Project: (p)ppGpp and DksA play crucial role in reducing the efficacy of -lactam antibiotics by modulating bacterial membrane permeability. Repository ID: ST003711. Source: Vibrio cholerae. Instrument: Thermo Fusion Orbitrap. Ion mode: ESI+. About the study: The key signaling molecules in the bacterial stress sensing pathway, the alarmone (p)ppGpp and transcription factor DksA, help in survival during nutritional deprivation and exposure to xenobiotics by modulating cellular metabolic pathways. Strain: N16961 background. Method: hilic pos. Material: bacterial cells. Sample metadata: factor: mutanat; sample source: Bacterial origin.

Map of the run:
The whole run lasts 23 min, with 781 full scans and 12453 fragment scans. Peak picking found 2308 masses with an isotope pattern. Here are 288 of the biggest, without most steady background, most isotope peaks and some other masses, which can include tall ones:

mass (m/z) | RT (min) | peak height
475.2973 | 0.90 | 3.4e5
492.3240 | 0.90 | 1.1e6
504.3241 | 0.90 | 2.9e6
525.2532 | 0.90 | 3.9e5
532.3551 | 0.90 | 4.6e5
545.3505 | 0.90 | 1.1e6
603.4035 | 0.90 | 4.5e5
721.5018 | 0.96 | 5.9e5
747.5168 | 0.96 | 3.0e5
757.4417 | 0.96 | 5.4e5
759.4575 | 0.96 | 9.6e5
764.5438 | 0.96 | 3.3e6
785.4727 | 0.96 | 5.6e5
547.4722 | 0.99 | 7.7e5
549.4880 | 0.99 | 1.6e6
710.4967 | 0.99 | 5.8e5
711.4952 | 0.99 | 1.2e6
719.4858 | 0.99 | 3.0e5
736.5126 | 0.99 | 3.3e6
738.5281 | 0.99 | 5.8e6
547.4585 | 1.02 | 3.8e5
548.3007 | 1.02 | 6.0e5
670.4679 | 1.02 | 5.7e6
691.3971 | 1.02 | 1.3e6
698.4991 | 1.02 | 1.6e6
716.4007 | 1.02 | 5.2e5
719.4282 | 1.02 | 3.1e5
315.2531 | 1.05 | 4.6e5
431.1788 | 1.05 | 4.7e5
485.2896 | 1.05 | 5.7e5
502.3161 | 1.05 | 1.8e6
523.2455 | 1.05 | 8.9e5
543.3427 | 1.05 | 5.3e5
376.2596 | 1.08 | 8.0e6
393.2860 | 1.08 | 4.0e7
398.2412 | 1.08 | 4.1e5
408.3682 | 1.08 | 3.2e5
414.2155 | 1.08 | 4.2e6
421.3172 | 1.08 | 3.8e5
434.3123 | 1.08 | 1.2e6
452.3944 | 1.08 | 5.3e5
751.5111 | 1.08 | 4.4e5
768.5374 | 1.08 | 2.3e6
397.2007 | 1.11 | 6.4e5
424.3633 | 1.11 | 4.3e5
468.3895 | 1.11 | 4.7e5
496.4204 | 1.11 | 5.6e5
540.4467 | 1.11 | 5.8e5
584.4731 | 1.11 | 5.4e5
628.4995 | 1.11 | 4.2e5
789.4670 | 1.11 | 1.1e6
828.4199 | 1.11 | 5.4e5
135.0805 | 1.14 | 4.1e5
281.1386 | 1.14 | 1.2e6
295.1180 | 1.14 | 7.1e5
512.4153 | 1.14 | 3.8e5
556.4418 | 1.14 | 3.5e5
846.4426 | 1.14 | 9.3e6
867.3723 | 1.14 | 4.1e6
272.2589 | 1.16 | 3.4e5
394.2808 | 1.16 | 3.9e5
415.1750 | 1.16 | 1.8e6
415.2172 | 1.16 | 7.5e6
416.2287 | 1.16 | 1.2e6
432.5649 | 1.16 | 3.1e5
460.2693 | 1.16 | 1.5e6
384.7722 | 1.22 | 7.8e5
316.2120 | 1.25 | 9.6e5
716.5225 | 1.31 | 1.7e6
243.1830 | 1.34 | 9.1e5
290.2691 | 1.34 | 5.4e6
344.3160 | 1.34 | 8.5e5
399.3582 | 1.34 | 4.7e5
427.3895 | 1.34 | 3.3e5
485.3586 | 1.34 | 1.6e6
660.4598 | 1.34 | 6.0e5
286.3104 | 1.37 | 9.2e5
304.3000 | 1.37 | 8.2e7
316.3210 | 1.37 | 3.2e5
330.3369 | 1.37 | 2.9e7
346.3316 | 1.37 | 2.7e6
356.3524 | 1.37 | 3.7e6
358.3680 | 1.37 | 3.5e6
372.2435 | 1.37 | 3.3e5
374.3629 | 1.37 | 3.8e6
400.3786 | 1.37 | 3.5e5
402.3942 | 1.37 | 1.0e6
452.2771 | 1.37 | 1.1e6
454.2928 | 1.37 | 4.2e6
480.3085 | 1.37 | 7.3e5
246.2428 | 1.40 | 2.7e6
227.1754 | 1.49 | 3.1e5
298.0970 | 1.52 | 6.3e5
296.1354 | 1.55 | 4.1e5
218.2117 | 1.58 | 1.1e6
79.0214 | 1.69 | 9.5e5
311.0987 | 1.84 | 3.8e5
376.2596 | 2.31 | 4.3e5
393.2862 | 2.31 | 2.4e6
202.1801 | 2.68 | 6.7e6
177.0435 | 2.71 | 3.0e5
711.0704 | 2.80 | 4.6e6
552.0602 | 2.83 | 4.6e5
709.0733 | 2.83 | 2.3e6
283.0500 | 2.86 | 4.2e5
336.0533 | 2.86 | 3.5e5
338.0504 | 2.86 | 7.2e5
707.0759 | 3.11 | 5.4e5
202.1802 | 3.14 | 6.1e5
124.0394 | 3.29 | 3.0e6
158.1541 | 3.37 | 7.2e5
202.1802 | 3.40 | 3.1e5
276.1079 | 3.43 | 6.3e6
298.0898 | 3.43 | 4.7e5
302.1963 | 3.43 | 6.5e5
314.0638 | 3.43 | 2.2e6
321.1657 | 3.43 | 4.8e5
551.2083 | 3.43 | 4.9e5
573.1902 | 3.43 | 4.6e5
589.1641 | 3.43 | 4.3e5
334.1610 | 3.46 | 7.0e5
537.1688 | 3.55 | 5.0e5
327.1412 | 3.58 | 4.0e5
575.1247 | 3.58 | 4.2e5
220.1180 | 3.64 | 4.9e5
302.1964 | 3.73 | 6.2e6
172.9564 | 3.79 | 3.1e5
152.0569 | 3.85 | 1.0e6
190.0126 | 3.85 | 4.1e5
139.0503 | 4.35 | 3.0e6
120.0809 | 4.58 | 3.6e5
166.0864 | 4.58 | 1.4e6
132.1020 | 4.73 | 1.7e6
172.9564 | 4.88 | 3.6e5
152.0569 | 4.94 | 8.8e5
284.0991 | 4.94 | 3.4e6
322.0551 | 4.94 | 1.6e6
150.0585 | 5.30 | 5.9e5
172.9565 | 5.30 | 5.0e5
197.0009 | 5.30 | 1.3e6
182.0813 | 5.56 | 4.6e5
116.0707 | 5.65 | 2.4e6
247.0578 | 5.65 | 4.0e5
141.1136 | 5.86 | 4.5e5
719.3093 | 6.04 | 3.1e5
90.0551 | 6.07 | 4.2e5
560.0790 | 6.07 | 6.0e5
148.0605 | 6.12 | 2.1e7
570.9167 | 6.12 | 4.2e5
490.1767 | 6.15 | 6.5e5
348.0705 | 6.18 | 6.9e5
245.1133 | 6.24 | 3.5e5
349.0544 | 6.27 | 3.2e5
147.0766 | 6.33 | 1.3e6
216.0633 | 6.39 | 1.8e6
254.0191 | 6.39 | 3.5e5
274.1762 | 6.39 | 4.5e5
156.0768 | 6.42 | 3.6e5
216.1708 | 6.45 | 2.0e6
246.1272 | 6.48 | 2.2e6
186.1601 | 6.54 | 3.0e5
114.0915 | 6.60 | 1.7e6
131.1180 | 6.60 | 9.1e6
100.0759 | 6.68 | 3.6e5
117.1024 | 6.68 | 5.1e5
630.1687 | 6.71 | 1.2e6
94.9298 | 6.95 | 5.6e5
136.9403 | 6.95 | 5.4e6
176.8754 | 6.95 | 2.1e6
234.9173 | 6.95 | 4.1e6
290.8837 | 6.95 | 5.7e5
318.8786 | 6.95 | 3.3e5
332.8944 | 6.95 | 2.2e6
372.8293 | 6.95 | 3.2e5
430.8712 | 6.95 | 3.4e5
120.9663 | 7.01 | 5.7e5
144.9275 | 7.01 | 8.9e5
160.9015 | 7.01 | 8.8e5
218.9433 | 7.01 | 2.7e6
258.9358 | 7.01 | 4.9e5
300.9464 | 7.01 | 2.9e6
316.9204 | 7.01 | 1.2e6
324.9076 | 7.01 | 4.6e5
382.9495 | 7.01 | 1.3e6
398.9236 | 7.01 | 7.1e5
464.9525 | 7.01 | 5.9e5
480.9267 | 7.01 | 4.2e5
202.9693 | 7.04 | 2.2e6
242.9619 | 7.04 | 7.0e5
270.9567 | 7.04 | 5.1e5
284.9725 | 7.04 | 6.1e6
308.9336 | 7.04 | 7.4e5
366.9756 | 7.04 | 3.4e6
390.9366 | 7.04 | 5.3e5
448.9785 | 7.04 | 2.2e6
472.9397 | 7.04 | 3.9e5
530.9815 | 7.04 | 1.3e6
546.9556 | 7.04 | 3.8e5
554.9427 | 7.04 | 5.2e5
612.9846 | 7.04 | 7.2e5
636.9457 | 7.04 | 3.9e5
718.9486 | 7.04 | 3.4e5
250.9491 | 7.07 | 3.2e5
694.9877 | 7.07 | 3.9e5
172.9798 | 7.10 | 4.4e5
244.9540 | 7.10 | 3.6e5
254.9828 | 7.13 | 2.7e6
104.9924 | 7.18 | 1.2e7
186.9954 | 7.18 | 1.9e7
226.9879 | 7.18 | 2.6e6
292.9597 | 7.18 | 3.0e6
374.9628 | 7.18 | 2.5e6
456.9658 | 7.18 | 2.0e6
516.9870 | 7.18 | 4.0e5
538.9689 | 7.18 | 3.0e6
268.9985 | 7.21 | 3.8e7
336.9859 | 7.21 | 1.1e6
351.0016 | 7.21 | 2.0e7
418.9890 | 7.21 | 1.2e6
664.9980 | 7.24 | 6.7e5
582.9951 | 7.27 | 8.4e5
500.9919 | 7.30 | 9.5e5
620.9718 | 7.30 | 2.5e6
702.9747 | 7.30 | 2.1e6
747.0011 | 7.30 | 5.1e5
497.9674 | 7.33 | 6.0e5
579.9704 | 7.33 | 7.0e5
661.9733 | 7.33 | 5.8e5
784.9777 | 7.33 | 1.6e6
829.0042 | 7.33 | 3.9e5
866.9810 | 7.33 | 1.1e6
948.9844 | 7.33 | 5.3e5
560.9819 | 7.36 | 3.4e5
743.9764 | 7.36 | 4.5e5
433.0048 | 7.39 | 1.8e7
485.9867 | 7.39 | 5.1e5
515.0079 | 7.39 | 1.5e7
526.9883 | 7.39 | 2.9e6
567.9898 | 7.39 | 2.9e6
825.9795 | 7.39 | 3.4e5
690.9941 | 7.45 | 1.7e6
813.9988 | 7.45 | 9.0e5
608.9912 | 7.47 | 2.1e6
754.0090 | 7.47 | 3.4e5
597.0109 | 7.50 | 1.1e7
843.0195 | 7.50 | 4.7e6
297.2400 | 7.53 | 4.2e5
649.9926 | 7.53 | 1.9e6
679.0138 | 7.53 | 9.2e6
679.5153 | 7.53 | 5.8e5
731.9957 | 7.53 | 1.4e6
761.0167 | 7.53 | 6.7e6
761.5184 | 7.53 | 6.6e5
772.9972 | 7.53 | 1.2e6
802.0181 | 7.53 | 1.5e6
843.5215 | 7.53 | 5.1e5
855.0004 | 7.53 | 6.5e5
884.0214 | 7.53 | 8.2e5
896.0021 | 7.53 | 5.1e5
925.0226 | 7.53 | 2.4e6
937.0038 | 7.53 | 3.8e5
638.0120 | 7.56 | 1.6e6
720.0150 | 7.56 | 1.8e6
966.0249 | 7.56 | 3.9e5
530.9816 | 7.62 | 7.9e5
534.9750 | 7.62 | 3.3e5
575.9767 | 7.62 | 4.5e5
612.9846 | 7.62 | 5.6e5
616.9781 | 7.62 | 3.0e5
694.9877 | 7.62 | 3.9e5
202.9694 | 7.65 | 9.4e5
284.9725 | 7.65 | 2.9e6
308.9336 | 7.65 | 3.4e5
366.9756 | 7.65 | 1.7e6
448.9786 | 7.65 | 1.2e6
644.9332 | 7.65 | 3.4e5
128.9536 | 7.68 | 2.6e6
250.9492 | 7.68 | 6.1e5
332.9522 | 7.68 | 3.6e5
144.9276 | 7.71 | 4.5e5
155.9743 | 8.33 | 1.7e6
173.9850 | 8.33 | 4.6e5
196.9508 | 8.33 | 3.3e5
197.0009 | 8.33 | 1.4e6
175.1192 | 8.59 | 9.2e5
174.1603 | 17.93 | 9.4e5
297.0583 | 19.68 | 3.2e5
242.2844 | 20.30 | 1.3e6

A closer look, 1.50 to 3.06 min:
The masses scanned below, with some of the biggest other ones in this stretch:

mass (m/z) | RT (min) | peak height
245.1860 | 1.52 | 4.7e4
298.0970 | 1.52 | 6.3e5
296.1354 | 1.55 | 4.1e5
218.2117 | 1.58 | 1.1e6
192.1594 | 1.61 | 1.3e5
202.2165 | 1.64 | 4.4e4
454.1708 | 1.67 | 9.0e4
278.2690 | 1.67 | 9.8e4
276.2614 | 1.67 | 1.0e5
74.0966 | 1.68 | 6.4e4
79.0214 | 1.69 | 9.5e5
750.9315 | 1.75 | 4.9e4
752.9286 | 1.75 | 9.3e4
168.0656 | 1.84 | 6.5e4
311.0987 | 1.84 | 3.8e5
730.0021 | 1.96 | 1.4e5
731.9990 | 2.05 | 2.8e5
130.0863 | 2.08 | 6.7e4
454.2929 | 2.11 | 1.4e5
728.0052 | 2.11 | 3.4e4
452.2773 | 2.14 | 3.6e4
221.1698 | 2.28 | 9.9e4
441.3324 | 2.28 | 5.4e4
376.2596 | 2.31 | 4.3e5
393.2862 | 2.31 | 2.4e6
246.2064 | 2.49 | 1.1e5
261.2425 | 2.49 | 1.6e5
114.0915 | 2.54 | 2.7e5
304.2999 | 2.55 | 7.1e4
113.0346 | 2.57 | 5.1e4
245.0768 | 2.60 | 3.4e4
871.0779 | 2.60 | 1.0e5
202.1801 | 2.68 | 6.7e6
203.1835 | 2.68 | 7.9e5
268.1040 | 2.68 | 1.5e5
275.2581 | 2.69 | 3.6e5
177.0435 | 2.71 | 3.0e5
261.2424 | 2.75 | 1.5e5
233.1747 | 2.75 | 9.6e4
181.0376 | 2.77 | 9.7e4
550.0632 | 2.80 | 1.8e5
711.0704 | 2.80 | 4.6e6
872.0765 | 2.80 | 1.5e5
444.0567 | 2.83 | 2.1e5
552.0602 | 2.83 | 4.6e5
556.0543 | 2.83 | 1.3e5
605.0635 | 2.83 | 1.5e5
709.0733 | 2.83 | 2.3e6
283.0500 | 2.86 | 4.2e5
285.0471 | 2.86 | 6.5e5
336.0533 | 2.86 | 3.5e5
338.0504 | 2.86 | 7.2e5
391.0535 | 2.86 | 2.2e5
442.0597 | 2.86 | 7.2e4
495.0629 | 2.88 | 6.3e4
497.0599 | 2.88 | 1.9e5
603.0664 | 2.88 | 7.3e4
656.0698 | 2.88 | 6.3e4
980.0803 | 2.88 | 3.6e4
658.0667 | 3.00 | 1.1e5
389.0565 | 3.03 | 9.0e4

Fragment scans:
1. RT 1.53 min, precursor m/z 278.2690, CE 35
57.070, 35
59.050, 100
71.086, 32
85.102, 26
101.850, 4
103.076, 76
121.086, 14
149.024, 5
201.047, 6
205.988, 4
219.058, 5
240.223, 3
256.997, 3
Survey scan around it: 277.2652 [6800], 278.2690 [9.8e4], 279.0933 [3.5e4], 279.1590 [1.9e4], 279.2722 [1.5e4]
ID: Tentatively 1-[2-(2-methoxyethoxy)ethoxy]decane, CCCCCCCCCCOCCOCCOC or a related isomer (C15H32O3, [M+NH4]+).
Fragment ions:
- 57.070 = C4H9+
- 59.050 = C3H7O+
- 71.086 = C5H11+
- 85.102 = C6H13+
- 103.076 = C5H11O2+
- 121.086 = C5H13O3+

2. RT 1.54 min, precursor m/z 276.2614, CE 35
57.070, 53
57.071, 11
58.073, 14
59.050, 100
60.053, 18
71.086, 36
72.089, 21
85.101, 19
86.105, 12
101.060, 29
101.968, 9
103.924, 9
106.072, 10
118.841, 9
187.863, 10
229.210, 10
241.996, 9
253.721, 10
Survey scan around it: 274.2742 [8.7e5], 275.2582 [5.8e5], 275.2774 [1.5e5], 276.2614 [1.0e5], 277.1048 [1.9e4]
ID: Ion C16H35O3+, likely [M+H]+ of C16H34O3; structure open. The selected precursor is its M+1 isotope peak.

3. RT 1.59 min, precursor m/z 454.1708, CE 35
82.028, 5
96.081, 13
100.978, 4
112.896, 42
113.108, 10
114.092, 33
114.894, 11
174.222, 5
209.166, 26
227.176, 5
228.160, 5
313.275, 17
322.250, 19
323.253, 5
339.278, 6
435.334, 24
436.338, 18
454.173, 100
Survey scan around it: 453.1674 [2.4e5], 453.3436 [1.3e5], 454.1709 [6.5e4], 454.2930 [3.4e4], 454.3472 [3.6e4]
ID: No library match. Formula: undetermined. The spectrum may be mixed.

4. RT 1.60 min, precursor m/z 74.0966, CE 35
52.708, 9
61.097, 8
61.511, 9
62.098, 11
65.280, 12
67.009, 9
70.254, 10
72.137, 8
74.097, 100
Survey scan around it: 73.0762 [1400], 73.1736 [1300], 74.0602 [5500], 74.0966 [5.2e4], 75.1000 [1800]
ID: Ion formula C4H12N+; adduct and structure open. This scan alone may not settle the call.

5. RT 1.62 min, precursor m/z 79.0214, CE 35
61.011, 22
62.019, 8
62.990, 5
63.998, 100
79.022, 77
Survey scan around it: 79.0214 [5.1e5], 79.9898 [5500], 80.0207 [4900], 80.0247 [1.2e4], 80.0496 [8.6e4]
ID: [M+H]+ of C2H6OS; probably Dimethyl sulfoxide, C[S+](C)[O-] or a near isomer.
Ranked candidates for C2H6OS [M+H]+:
- Dimethyl sulfoxide, C[S+](C)[O-], p=45%
- none of these, p=55%
Fragment ions:
- 61.011 = C2H5S+ loss of H2O
- 62.990 = CH3OS+ loss of CH4
- 79.022 = C2H7OS+ (precursor)

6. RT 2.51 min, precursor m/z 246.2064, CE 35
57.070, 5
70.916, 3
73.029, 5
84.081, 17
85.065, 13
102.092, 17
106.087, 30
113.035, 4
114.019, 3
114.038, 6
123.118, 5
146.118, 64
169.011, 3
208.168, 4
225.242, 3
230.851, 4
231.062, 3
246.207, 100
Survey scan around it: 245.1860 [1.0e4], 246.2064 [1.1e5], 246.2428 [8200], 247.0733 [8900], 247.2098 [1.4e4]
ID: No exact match. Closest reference: 4-Hydroxy-1-(2-hydroxyethyl)-2,2,6,6-tetramethylpiperidine, CC1(C)CC(O)CC(C)(C)N1CCO ([M+H]+ 202.1802), shifted by +44.0262 (+C2H4O). (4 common, 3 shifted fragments) That gives C13H27NO3 ([M+H]+). Treat the relationship as a lead only.
Fragment ions:
- 57.070 = C4H9+
- 84.081 = C5H10N+
- 85.065 = C5H9O+
- 102.092 = C5H12NO+
- 106.087 = C4H12NO2+
- 123.118 = C9H15+
- 146.118 = C7H16NO2+
- 246.207 = C13H28NO3+ (precursor)

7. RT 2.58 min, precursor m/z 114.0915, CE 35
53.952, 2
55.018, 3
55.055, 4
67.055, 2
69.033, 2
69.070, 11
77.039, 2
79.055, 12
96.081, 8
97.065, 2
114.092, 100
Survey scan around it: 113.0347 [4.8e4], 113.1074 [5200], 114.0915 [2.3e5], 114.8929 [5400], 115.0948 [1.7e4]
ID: Ion formula C6H12NO+; adduct and structure open.
Fragment ions:
- 55.018 = C3H3O+ loss of C3H9N
- 55.055 = C4H7+ loss of C2H5NO
- 67.055 = C5H7+ loss of CH5NO
- 69.070 = C5H9+ loss of CH3NO
- 79.055 = C6H7+ loss of H2O + NH3
- 96.081 = C6H10N+ loss of H2O
- 97.065 = C6H9O+ loss of NH3
- 114.092 = C6H12NO+ (precursor)

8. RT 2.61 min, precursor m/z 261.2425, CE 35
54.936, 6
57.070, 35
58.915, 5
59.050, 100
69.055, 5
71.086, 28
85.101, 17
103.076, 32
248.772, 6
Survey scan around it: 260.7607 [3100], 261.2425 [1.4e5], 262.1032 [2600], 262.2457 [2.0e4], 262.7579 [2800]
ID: Ion C15H33O3+, likely [M+H]+ of C15H32O3; structure open.
Ranked candidates for C15H32O3 [M+H]+:
- 1-[2-(2-methoxyethoxy)ethoxy]decane, CCCCCCCCCCOCCOCCOC, p=45%
- none of these, p=55%
Fragment ions:
- 57.070 = C4H9+
- 59.050 = C3H7O+
- 71.086 = C5H11+
- 85.101 = C6H13+
- 103.076 = C5H11O2+

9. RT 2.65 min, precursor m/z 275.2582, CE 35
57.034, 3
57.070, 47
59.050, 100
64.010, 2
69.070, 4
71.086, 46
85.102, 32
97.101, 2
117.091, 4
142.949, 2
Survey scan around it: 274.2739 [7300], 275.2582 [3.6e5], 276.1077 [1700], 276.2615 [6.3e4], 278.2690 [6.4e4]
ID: Ion C16H35O3+, likely [M+H]+ of C16H34O3; structure open.
Ranked candidates for C16H34O3 [M+H]+:
- 1-(1-decoxypropan-2-yloxy)propan-2-ol, CCCCCCCCCCOCC(C)OCC(C)O, p=11%
- CC(C)CCCC(C)CCOCC(C)OCC(C)O (in silico), p=8%
- none of these, p=81%
Fragment ions:
- 57.070 = C4H9+
- 59.050 = C3H7O+
- 71.086 = C5H11+
- 85.102 = C6H13+

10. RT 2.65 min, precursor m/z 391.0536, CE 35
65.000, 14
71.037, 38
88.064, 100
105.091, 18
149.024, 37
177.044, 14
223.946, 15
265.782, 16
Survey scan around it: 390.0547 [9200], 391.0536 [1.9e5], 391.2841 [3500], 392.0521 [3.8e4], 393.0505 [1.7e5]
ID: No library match. Candidate ion formulas, none certain: C16H15N4O4S2+, score 0.56. The first would be C16H14N4O4S2 as [M+H]+. Assuming C16H15N4O4S2+: fragment formulas: 177.044 C4H9N4O2S+, 149.024 C8H5O3+.

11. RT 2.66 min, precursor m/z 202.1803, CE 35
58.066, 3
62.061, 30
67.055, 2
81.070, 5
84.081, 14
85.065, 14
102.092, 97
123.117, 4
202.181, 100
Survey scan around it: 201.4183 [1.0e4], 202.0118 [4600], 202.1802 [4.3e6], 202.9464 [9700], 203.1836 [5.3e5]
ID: C11H23NO2, seen as [M+H]+. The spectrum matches 4-Hydroxy-1-(2-hydroxyethyl)-2,2,6,6-tetramethylpiperidine, C1(C)(C)CC(O)CC(C)(C)N1CCO (MSI level 2).
Fragment ions:
- 62.061 = C2H8NO+
- 67.055 = C5H7+
- 81.070 = C6H9+
- 84.081 = C5H10N+ tetrahydropyridinium (piperidine type)
- 85.065 = C5H9O+
- 102.092 = C5H12NO+
- 123.117 = C9H15+
- 202.181 = C11H24NO2+ (precursor)

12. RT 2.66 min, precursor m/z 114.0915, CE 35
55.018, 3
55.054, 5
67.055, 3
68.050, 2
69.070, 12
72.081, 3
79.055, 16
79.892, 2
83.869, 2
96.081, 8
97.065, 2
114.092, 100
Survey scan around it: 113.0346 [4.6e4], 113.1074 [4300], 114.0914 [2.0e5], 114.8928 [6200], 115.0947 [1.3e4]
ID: Ion formula C6H12NO+; adduct and structure open.
Fragment ions:
- 55.018 = C3H3O+ loss of C3H9N
- 55.054 = C4H7+ loss of C2H5NO
- 67.055 = C5H7+ loss of CH5NO
- 68.050 = C4H6N+ loss of C2H6O
- 69.070 = C5H9+ loss of CH3NO
- 72.081 = C4H10N+ loss of C2H2O
- 79.055 = C6H7+ loss of H2O + NH3
- 96.081 = C6H10N+ loss of H2O
- 97.065 = C6H9O+ loss of NH3
- 114.092 = C6H12NO+ (precursor)

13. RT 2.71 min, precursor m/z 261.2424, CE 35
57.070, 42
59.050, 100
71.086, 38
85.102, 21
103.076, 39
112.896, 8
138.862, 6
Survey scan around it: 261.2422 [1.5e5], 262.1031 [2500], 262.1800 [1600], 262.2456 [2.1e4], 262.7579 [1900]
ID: Ion C15H33O3+, likely [M+H]+ of C15H32O3; structure open.
Ranked candidates for C15H32O3 [M+H]+:
- 1-[2-(2-methoxyethoxy)ethoxy]decane, CCCCCCCCCCOCCOCCOC, p=45%
- none of these, p=55%
Fragment ions:
- 57.070 = C4H9+
- 59.050 = C3H7O+
- 71.086 = C5H11+
- 85.102 = C6H13+
- 103.076 = C5H11O2+

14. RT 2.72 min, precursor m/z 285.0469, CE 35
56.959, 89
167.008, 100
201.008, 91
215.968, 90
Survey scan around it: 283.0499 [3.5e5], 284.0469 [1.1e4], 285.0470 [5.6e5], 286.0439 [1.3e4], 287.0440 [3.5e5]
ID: Ion formula probably C10H13N4O2S2+. This scan alone may not settle the call. Some main peaks are unassigned, so the spectrum may be mixed.

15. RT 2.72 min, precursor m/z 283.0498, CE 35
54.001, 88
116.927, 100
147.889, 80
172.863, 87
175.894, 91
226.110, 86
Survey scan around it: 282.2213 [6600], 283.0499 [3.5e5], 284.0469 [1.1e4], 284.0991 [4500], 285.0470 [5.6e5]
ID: Reads as inorganic or metal-containing ion.

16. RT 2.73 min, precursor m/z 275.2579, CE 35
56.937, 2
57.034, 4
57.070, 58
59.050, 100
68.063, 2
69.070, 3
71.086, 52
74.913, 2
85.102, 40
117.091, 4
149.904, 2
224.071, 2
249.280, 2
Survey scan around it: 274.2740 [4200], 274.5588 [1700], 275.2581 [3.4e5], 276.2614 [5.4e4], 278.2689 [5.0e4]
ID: Ion C16H35O3+, likely [M+H]+ of C16H34O3; structure open.
Ranked candidates for C16H34O3 [M+H]+:
- 1-(1-decoxypropan-2-yloxy)propan-2-ol, CCCCCCCCCCOCC(C)OCC(C)O, p=11%
- CC(C)CCCC(C)CCOCC(C)OCC(C)O (in silico), p=8%
- none of these, p=81%
Fragment ions:
- 57.034 = C3H5O+
- 57.070 = C4H9+
- 59.050 = C3H7O+
- 71.086 = C5H11+
- 85.102 = C6H13+
- 117.091 = C6H13O2+

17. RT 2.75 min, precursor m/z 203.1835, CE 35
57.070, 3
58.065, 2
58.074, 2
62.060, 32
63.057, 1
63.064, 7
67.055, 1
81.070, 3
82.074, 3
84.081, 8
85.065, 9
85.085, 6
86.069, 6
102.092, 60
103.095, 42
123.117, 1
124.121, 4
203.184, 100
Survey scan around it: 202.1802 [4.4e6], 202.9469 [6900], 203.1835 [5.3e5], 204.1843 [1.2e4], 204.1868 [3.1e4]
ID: Ion formula C11H24NO2+; adduct and structure open. The selected precursor is its M+1 isotope peak.

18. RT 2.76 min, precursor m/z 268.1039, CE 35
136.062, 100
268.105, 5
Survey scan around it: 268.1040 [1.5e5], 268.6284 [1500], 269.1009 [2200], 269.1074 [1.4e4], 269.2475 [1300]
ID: Ion formula C10H14N5O4+; adduct and structure open. This scan alone may not settle the call.
Ranked candidates for C10H13N5O4 [M+H]+:
- Adenosine, Nc1ncnc2c1ncn2C1OC(CO)C(O)C1O, p=31%
- 2-(hydroxymethyl)-5-(2-imino-1H-purin-9-yl)oxolane-3,4-diol, N=c1nc2c(c[nH]1)ncn2C1OC(CO)C(O)C1O, p=6%
- none of these, p=63%
Fragment ions:
- 136.062 = C5H6N5+
- 268.105 = C10H14N5O4+ (precursor)

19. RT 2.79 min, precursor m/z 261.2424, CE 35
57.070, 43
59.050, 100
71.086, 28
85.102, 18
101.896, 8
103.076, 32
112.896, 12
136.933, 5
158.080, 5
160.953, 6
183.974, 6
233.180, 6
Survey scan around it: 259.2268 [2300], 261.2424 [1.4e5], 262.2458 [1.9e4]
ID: Ion C15H33O3+, likely [M+H]+ of C15H32O3; structure open. Likely class: Organooxygen compounds.
Ranked candidates for C15H32O3 [M+H]+:
- 1-[2-(2-methoxyethoxy)ethoxy]decane, CCCCCCCCCCOCCOCCOC, p=45%
- none of these, p=55%
Fragment ions:
- 57.070 = C4H9+
- 59.050 = C3H7O+
- 71.086 = C5H11+
- 85.102 = C6H13+
- 103.076 = C5H11O2+

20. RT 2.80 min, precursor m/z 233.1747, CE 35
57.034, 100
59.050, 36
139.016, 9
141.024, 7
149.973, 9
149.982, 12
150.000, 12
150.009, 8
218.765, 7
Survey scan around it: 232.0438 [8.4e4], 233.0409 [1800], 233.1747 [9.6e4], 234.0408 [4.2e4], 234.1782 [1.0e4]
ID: Ion formula C12H25O4+; adduct and structure open. This scan alone may not settle the call.
Ranked candidates:
- CC=COC(C)COCC(C)OCC(C)O as [M+H]+ (in silico), p=7%
- Tetrapropylene glycol, CC(O)COC(C)COC(C)COC(C)CO as [M+H-H2O]+, p=4%
- CC=COCC(C)OCC(C)OCC(C)O as [M+H]+, p=4%
- none of these, p=85%
Fragment ions:
- 57.034 = C3H5O+
- 59.050 = C3H7O+

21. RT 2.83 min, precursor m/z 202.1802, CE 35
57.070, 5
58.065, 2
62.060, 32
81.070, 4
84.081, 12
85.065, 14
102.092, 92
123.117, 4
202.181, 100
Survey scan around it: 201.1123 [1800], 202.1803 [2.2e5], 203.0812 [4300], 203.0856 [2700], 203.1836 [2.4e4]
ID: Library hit: 4-Hydroxy-1-(2-hydroxyethyl)-2,2,6,6-tetramethylpiperidine; C11H23NO2; [M+H]+; CC1(C)CC(O)CC(C)(C)N1CCO. No standard was run, so an isomer is possible.
Fragment ions:
- 57.070 = C4H9+
- 58.065 = C3H8N+
- 62.060 = C2H8NO+
- 81.070 = C6H9+
- 84.081 = C5H10N+ tetrahydropyridinium (piperidine type)
- 85.065 = C5H9O+
- 102.092 = C5H12NO+
- 123.117 = C9H15+
- 202.181 = C11H24NO2+ (precursor)

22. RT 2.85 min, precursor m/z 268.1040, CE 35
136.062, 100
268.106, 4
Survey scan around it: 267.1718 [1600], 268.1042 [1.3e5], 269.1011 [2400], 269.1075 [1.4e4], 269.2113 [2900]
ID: Ion formula C10H14N5O4+; adduct and structure open. This scan alone may not settle the call.
Ranked candidates for C10H13N5O4 [M+H]+:
- Adenosine, Nc1ncnc2c1ncn2C1OC(CO)C(O)C1O, p=31%
- 2-(hydroxymethyl)-5-(2-imino-1H-purin-9-yl)oxolane-3,4-diol, N=c1nc2c(c[nH]1)ncn2C1OC(CO)C(O)C1O, p=6%
- none of these, p=63%
Fragment ions:
- 136.062 = C5H6N5+
- 268.106 = C10H14N5O4+ (precursor)

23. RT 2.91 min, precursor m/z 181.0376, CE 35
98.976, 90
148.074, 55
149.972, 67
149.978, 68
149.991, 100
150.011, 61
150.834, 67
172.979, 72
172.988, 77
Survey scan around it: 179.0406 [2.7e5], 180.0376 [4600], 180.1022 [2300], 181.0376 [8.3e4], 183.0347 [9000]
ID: Reads as inorganic or metal-containing ion.

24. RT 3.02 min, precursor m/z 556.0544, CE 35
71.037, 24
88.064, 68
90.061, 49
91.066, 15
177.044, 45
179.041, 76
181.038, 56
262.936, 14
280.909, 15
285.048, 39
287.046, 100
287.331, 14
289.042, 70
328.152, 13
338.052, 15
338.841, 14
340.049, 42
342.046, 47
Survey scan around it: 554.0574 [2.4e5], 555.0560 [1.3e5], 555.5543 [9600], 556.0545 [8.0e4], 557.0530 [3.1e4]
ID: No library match. Candidate ion formulas, none certain: C17H22N3O14S2+, score 0.18.

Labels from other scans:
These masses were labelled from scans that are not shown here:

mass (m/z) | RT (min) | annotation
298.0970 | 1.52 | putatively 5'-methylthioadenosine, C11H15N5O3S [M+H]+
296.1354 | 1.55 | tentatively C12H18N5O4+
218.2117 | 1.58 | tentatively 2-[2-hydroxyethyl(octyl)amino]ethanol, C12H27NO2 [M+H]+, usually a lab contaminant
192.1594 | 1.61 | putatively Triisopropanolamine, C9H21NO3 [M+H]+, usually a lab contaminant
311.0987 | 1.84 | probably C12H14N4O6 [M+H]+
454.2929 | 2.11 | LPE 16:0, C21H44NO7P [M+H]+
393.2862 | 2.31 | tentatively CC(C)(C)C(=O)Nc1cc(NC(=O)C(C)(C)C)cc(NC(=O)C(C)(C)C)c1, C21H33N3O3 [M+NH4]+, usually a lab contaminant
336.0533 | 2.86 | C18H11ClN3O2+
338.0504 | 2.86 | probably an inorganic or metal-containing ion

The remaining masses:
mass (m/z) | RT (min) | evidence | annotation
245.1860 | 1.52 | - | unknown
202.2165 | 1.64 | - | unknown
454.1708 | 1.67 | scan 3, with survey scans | probably an isotope peak of 453.1674
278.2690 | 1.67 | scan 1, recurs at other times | tentatively 1-[2-(2-methoxyethoxy)ethoxy]decane or an isomer, C15H32O3 [M+NH4]+, usually a lab contaminant (perhaps background, or a peak's tail)
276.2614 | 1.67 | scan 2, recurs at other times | perhaps an isotope peak of C16H35O3+ (perhaps background, or a peak's tail)
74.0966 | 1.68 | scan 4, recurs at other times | probably C4H12N+ (perhaps background, or a peak's tail)
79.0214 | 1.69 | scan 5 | likely Dimethyl sulfoxide or an isomer, C2H6OS [M+H]+, usually a lab contaminant
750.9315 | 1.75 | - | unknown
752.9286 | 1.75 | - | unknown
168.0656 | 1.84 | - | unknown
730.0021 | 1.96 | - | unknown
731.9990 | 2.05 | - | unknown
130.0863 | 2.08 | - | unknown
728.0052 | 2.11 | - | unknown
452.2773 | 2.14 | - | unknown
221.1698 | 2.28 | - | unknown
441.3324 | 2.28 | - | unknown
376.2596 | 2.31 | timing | probably [M+H]+ of the molecule that gives 393.2862 (C21H33N3O3), usually a lab contaminant
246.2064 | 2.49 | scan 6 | probably C13H27NO3 [M+H]+
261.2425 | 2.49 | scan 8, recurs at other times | probably C15H32O3 [M+H]+ (perhaps background, or a peak's tail)
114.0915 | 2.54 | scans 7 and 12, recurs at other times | C6H12NO+ (perhaps background, or a peak's tail)
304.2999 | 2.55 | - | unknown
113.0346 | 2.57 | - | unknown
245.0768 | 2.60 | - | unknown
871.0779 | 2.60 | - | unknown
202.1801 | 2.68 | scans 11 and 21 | putatively 4-Hydroxy-1-(2-hydroxyethyl)-2,2,6,6-tetramethylpiperidine, C11H23NO2 [M+H]+, usually a lab contaminant
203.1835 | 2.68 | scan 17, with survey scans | probably an isotope peak of 202.1801
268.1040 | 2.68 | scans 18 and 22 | probably C10H14N5O4+
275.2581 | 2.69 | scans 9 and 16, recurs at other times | probably C16H34O3 [M+H]+ (perhaps background, or a peak's tail)
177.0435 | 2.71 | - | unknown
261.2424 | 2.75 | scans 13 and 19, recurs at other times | probably C15H32O3 [M+H]+ (perhaps background, or a peak's tail)
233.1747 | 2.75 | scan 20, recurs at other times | probably C12H25O4+ (perhaps background, or a peak's tail)
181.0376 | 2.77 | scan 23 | probably an inorganic or metal-containing ion
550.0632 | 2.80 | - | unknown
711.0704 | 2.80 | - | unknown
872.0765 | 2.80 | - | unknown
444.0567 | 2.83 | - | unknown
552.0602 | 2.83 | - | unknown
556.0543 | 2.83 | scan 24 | unknown
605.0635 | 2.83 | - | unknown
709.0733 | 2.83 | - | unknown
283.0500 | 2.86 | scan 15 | probably an inorganic or metal-containing ion
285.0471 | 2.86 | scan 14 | tentatively C10H13N4O2S2+ (the spectrum may be mixed)
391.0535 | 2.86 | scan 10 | unknown
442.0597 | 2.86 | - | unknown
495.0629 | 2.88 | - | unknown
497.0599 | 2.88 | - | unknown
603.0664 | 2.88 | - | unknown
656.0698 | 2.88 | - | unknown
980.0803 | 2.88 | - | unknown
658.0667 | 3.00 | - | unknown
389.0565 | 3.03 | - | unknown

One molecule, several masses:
- At 2.31 min, 2 masses probably come from one molecule, tentatively CC(C)(C)C(=O)Nc1cc(NC(=O)C(C)(C)C)cc(NC(=O)C(C)(C)C)c1 (C21H33N3O3), usually a lab contaminant: 393.2862 [M+NH4]+ and 376.2596 [M+H]+.